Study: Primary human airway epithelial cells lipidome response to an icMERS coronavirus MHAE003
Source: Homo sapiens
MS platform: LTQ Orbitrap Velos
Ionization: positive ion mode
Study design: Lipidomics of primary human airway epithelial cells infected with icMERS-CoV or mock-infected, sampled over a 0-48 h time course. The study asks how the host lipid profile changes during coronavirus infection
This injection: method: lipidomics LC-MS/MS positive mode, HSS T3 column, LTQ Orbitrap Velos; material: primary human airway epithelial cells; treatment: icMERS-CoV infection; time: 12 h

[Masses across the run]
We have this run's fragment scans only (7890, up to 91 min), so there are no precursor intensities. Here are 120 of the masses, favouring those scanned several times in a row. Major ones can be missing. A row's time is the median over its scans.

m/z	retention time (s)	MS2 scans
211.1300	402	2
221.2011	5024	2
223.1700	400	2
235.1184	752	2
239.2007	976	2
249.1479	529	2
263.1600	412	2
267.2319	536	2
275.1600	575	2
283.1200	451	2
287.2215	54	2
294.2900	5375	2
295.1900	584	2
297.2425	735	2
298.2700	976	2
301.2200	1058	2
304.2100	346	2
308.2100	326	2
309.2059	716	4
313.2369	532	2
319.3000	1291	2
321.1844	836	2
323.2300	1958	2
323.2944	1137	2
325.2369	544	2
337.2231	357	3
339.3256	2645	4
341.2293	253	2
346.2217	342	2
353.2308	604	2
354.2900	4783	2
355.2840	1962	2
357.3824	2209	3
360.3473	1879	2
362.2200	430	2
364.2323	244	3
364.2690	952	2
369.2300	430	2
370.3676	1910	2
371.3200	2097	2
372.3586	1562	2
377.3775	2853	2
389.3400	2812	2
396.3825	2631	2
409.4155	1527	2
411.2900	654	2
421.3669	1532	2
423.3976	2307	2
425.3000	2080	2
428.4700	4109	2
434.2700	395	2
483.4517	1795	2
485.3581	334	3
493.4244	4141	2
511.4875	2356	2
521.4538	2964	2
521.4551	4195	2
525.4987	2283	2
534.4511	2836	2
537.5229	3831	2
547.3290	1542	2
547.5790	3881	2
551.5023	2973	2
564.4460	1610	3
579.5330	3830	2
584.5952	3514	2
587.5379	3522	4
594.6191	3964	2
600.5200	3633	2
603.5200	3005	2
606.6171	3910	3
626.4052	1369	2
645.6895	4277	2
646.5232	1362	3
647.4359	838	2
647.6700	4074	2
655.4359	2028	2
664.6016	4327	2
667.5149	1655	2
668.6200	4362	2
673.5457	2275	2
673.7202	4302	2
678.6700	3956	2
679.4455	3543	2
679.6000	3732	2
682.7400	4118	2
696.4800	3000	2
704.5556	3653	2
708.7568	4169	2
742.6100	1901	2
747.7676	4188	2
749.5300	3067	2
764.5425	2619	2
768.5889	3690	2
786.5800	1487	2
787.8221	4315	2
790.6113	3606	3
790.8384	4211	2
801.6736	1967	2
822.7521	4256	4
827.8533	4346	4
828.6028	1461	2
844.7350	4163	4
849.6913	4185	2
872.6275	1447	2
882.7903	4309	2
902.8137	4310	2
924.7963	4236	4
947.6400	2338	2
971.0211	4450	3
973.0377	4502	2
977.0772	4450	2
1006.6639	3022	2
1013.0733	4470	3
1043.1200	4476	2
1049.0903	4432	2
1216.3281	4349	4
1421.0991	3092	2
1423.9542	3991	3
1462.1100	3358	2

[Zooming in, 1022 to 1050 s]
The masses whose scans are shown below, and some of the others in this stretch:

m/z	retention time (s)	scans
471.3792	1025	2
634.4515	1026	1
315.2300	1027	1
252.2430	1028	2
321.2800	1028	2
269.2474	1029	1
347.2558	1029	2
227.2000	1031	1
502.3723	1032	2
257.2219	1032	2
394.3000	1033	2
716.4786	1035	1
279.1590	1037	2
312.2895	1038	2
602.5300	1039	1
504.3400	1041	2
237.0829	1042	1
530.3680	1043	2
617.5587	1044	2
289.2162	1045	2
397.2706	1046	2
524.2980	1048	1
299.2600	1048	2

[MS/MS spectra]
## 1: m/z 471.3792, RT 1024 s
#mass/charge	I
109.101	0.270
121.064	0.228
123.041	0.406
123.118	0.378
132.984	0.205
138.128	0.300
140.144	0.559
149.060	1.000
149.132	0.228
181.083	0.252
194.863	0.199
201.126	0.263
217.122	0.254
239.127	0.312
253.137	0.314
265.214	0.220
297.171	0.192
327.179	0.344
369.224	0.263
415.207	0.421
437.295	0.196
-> Low-mass fragments fit 149.132 C11H17+, 140.144 C9H18N+, 138.128 C9H16N+, 123.118 C9H15+, 109.101 C8H13+.

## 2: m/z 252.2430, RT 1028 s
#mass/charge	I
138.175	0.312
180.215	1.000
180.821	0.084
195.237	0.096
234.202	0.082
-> Ion formula C15H30N3+; adduct and structure open. This scan alone may not settle the call. Some main peaks are unassigned, so the spectrum may be mixed.

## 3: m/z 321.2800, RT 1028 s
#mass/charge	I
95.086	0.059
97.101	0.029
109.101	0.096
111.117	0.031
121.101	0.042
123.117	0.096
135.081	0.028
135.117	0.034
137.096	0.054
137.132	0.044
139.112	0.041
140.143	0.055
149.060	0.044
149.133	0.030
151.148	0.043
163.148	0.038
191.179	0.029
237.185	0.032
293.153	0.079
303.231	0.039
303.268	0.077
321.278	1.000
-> Ion formula probably C21H37O2+.
Fragment ions: 321.278 C21H37O2+ precursor | 303.268 C21H35O+ loss of H2O | 237.185 C15H25O2+ loss of C6H12 | 191.179 C14H23+ | 163.148 C12H19+ | 151.148 C11H19+ | 149.133 C11H17+ | 139.112 C9H15O+ | 137.132 C10H17+ | 137.096 C9H13O+ | 135.117 C10H15+ | 135.081 C9H11O+ | 123.117 C9H15+ | 121.101 C9H13+ | 111.117 C8H15+ | 109.101 C8H13+ | 97.101 C7H13+ | 95.086 C7H11+

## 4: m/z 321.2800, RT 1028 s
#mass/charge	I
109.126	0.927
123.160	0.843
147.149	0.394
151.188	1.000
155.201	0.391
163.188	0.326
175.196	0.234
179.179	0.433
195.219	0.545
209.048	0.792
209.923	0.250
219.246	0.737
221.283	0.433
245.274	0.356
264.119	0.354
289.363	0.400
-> Ion formula probably C21H37O2+. This scan alone may not settle the call. Some main peaks are unassigned, so the spectrum may be mixed.

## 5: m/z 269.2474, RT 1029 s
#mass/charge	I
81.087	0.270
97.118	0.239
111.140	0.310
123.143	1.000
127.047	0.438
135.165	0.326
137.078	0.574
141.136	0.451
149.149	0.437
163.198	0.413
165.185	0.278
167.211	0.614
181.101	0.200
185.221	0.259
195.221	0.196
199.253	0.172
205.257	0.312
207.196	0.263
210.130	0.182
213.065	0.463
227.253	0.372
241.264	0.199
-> Ion formula C17H33O2+; adduct and structure open. This scan alone may not settle the call. Some main peaks are unassigned, so the spectrum may be mixed.

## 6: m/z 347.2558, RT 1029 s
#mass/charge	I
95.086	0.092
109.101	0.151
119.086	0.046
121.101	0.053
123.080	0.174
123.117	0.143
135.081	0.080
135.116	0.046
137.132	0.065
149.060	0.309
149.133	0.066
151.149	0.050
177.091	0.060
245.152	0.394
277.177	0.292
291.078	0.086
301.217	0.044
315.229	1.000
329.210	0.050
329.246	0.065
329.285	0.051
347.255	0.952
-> Low-mass fragments fit 149.133 C11H17+, 137.132 C10H17+, 135.081 C9H11O+, 123.117 C9H15+, 123.080 C8H11O+, 121.101 C9H13+, 109.101 C8H13+, 95.086 C7H11+.

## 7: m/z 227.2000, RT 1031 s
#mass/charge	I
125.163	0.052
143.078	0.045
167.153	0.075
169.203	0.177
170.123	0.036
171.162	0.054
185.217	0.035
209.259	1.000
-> Ion formula C14H27O2+; adduct and structure open. This scan alone may not settle the call. Some main peaks are unassigned, so the spectrum may be mixed.

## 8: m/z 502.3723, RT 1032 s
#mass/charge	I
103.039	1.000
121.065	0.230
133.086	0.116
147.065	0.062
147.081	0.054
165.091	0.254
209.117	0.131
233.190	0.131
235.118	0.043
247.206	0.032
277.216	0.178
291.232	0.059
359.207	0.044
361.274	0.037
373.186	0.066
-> [M+NH4]+ of C27H48O7; a weak lead is CCCCCCCCCc1ccc(OCCOCCOCCOCCOCCOCCO)cc1 or something close to it.
Fragment ions: 359.207 C18H31O7+ | 235.118 C10H19O6+ | 233.190 C16H25O+ | 209.117 C12H17O3+ | 165.091 C10H13O2+ | 147.081 C10H11O+ | 147.065 C6H11O4+ | 121.065 C8H9O+ | 103.039 C4H7O3+
Possible structures for C27H48O7 [M+NH4]+ (probability): CCCCCCCCCc1ccc(OCCOCCOCCOCCOCCOCCO)cc1, p=0.11 | CCCCCCC(C)(C)c1ccc(OCCOCCOCCOCCOCCOCCO)cc1, p=0.09 | other, p=0.80

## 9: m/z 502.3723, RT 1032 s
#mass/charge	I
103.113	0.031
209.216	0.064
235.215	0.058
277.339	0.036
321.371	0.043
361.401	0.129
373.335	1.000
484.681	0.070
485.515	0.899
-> Ion formula C27H52NO7+; adduct and structure open. This scan alone may not settle the call. Some main peaks are unassigned, so the spectrum may be mixed.

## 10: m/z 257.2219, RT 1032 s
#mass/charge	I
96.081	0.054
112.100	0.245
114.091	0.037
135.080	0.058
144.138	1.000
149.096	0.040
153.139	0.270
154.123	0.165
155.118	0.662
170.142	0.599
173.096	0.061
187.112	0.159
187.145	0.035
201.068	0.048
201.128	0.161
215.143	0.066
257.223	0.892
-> Ion formula probably C14H29N2O2+. This ion alone may not settle the call.
Fragment ions: 257.223 C14H29N2O2+ precursor | 155.118 C8H15N2O+ | 154.123 C9H16NO+ | 153.139 C9H17N2+ | 144.138 C8H18NO+ | 135.080 C9H11O+ | 96.081 C6H10N+

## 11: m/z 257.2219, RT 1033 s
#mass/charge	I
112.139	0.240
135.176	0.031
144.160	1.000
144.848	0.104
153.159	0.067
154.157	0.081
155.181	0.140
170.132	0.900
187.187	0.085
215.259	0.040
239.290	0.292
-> Ion formula probably C14H29N2O2+. This ion alone may not settle the call. Some main peaks are unassigned, so the spectrum may be mixed.

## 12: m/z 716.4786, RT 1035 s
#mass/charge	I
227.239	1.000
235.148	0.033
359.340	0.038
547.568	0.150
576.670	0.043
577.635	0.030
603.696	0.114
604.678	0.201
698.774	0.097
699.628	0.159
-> Ion formula C34H70NO14+; adduct and structure open. This scan alone may not settle the call.

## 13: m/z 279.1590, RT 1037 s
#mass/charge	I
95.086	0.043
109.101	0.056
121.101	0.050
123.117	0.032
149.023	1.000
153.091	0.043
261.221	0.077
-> Likely formula C16H22O4 ([M+H]+, ion C16H23O4+). Class: Benzene and substituted derivatives.
Fragment ions: 153.091 C9H13O2+ | 149.023 C8H5O3+ | 121.101 C9H13+ | 109.101 C8H13+ | 95.086 C7H11+
Possible structures for C16H22O4 [M+H]+ (probability): Dibutyl phthalate, CCCCOC(=O)c1ccccc1C(=O)OCCCC, p=0.27 | Diisobutyl phthalate, CC(C)COC(=O)c1ccccc1C(=O)OCC(C)C, p=0.10 | MEHP, CCCCC(CC)COC(=O)c1ccccc1C(=O)O, p=0.08 | Octyl hydrogen phthalate, CCCCCCCCOC(=O)c1ccccc1C(=O)O, p=0.05 | other, p=0.50

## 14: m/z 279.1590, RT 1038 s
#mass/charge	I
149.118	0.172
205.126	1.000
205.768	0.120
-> Ion formula probably C16H23O4+. This scan alone may not settle the call. Some main peaks are unassigned, so the spectrum may be mixed.

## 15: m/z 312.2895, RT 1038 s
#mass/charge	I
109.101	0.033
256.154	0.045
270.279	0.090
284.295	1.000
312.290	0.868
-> Likely formula C19H37NO2 ([M+H]+, ion C19H38NO2+).
Fragment ions: 312.290 C19H38NO2+ precursor | 284.295 C18H38NO+ loss of CO | 270.279 C17H36NO+ loss of C2H2O
Possible structures for C19H37NO2 [M+H]+ (probability): N-formyloctadecanamide, CCCCCCCCCCCCCCCCCC(=O)NC=O, p=0.19 | other, p=0.81

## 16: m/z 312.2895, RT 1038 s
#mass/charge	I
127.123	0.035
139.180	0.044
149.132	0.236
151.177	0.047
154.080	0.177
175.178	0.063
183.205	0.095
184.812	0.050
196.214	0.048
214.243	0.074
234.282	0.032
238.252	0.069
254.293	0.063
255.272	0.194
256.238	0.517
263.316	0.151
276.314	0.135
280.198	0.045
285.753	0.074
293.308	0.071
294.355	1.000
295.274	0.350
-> Ion formula probably C19H38NO2+. Some main peaks are unassigned, so the spectrum may be mixed.

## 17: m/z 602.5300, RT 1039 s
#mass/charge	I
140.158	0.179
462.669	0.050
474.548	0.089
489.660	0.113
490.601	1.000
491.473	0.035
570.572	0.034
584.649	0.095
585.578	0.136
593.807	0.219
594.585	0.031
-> Likely inorganic or metal-containing ion.

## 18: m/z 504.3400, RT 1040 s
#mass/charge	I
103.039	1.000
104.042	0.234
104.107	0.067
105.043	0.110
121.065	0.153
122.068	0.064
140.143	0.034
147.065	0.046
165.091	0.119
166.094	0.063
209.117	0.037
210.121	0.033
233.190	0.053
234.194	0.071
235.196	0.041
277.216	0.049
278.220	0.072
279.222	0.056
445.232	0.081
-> Low-mass fragments fit 104.107 C5H14NO+, 103.039 C4H7O3+.

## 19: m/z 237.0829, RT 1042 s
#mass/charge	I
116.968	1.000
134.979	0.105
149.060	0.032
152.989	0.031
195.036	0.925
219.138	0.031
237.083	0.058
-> Likely inorganic or metal-containing ion.

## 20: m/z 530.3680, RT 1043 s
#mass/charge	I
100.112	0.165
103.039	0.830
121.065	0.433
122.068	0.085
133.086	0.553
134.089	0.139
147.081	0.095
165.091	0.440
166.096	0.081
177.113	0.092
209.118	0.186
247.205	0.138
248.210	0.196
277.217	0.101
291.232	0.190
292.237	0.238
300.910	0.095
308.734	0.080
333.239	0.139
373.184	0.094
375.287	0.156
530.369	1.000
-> Low-mass fragments fit 121.065 C8H9O+, 103.039 C4H7O3+, 100.112 C6H14N+.

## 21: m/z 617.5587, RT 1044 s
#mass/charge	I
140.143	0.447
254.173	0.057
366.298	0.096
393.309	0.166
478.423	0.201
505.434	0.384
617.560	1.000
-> Likely inorganic or metal-containing ion. This scan alone may not settle the call.

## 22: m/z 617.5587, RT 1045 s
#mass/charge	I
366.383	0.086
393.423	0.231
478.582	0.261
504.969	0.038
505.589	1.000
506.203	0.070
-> Likely inorganic or metal-containing ion.

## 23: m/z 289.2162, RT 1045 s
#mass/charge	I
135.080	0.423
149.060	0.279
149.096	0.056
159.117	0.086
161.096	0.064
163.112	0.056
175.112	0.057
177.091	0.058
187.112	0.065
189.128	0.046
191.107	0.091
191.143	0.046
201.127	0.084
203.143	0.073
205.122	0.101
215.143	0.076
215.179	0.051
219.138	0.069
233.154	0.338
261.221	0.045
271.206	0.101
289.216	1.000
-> Ion formula C19H29O2+; adduct and structure open.
Fragment ions: 289.216 C19H29O2+ precursor | 271.206 C19H27O+ loss of H2O | 261.221 C18H29O+ loss of CO | 233.154 C15H21O2+ loss of C4H8 | 219.138 C14H19O2+ loss of C5H10 | 215.179 C16H23+ loss of C3H6O2 | 215.143 C15H19O+ loss of C4H10O | 205.122 C13H17O2+ loss of C6H12 | 203.143 C14H19O+ loss of C5H10O | 201.127 C14H17O+ loss of C5H12O | 191.143 C13H19O+ loss of C6H10O | 191.107 C12H15O2+ loss of C7H14 | 189.128 C13H17O+ | 187.112 C13H15O+ | 177.091 C11H13O2+ | 175.112 C12H15O+ | 163.112 C11H15O+ | 161.096 C11H13O+ | 159.117 C12H15+ | 149.096 C10H13O+ | 149.060 C9H9O2+ | 135.080 C9H11O+

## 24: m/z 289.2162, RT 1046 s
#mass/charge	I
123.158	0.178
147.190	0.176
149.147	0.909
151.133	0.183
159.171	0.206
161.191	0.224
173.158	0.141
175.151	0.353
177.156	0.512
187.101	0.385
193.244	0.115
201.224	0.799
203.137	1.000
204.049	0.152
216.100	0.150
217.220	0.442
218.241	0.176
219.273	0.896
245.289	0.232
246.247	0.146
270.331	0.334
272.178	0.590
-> Ion formula C19H29O2+; adduct and structure open. This scan alone may not settle the call. Some main peaks are unassigned, so the spectrum may be mixed.

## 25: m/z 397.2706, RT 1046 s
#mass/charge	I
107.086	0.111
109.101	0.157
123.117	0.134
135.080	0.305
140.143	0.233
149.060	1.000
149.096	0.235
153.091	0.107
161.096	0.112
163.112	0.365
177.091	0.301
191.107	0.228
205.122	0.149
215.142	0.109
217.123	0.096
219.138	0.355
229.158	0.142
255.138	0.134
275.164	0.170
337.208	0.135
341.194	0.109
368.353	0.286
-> Low-mass fragments fit 140.143 C9H18N+, 135.080 C9H11O+, 123.117 C9H15+, 109.101 C8H13+, 107.086 C8H11+.

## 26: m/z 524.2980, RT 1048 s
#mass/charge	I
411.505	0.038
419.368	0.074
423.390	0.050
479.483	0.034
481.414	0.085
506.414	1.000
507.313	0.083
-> Ion formula probably C24H47NO9P+. This scan alone may not settle the call. Some main peaks are unassigned, so the spectrum may be mixed.

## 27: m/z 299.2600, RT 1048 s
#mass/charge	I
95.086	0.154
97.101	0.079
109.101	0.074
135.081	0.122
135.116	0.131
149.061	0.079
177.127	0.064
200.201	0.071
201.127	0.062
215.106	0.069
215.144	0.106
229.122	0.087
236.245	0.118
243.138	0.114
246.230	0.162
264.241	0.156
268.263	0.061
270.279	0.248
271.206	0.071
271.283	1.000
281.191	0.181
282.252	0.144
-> Low-mass fragments fit 109.101 C8H13+, 97.101 C7H13+, 95.086 C7H11+.

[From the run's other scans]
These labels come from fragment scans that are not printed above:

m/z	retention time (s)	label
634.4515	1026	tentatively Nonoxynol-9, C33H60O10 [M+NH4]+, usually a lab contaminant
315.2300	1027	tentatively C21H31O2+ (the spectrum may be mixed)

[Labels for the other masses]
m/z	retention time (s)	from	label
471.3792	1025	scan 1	unknown
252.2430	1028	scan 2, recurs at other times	probably C15H30N3+ (the spectrum may be mixed) (perhaps background, or a peak's tail)
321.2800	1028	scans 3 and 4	tentatively C21H37O2+
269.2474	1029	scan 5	probably C17H33O2+ (the spectrum may be mixed)
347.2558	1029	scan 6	unknown
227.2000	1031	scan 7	probably C14H27O2+ (the spectrum may be mixed)
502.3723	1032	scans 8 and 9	tentatively CCCCCCCCCc1ccc(OCCOCCOCCOCCOCCOCCO)cc1 or an isomer, C27H48O7 [M+NH4]+, usually a lab contaminant
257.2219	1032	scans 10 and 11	tentatively C14H29N2O2+
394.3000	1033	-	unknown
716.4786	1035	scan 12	probably C34H70NO14+
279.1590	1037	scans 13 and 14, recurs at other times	probably C16H22O4 [M+H]+ (perhaps background, or a peak's tail)
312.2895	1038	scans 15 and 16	probably C19H37NO2 [M+H]+
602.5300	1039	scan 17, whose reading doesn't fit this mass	unknown
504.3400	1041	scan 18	unknown
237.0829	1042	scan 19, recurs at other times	probably an inorganic or metal-containing ion (perhaps background, or a peak's tail)
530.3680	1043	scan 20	unknown
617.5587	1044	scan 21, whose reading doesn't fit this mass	unknown
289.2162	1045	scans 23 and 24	C19H29O2+
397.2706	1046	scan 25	unknown
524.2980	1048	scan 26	tentatively C24H47NO9P+ (the spectrum may be mixed)
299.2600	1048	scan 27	unknown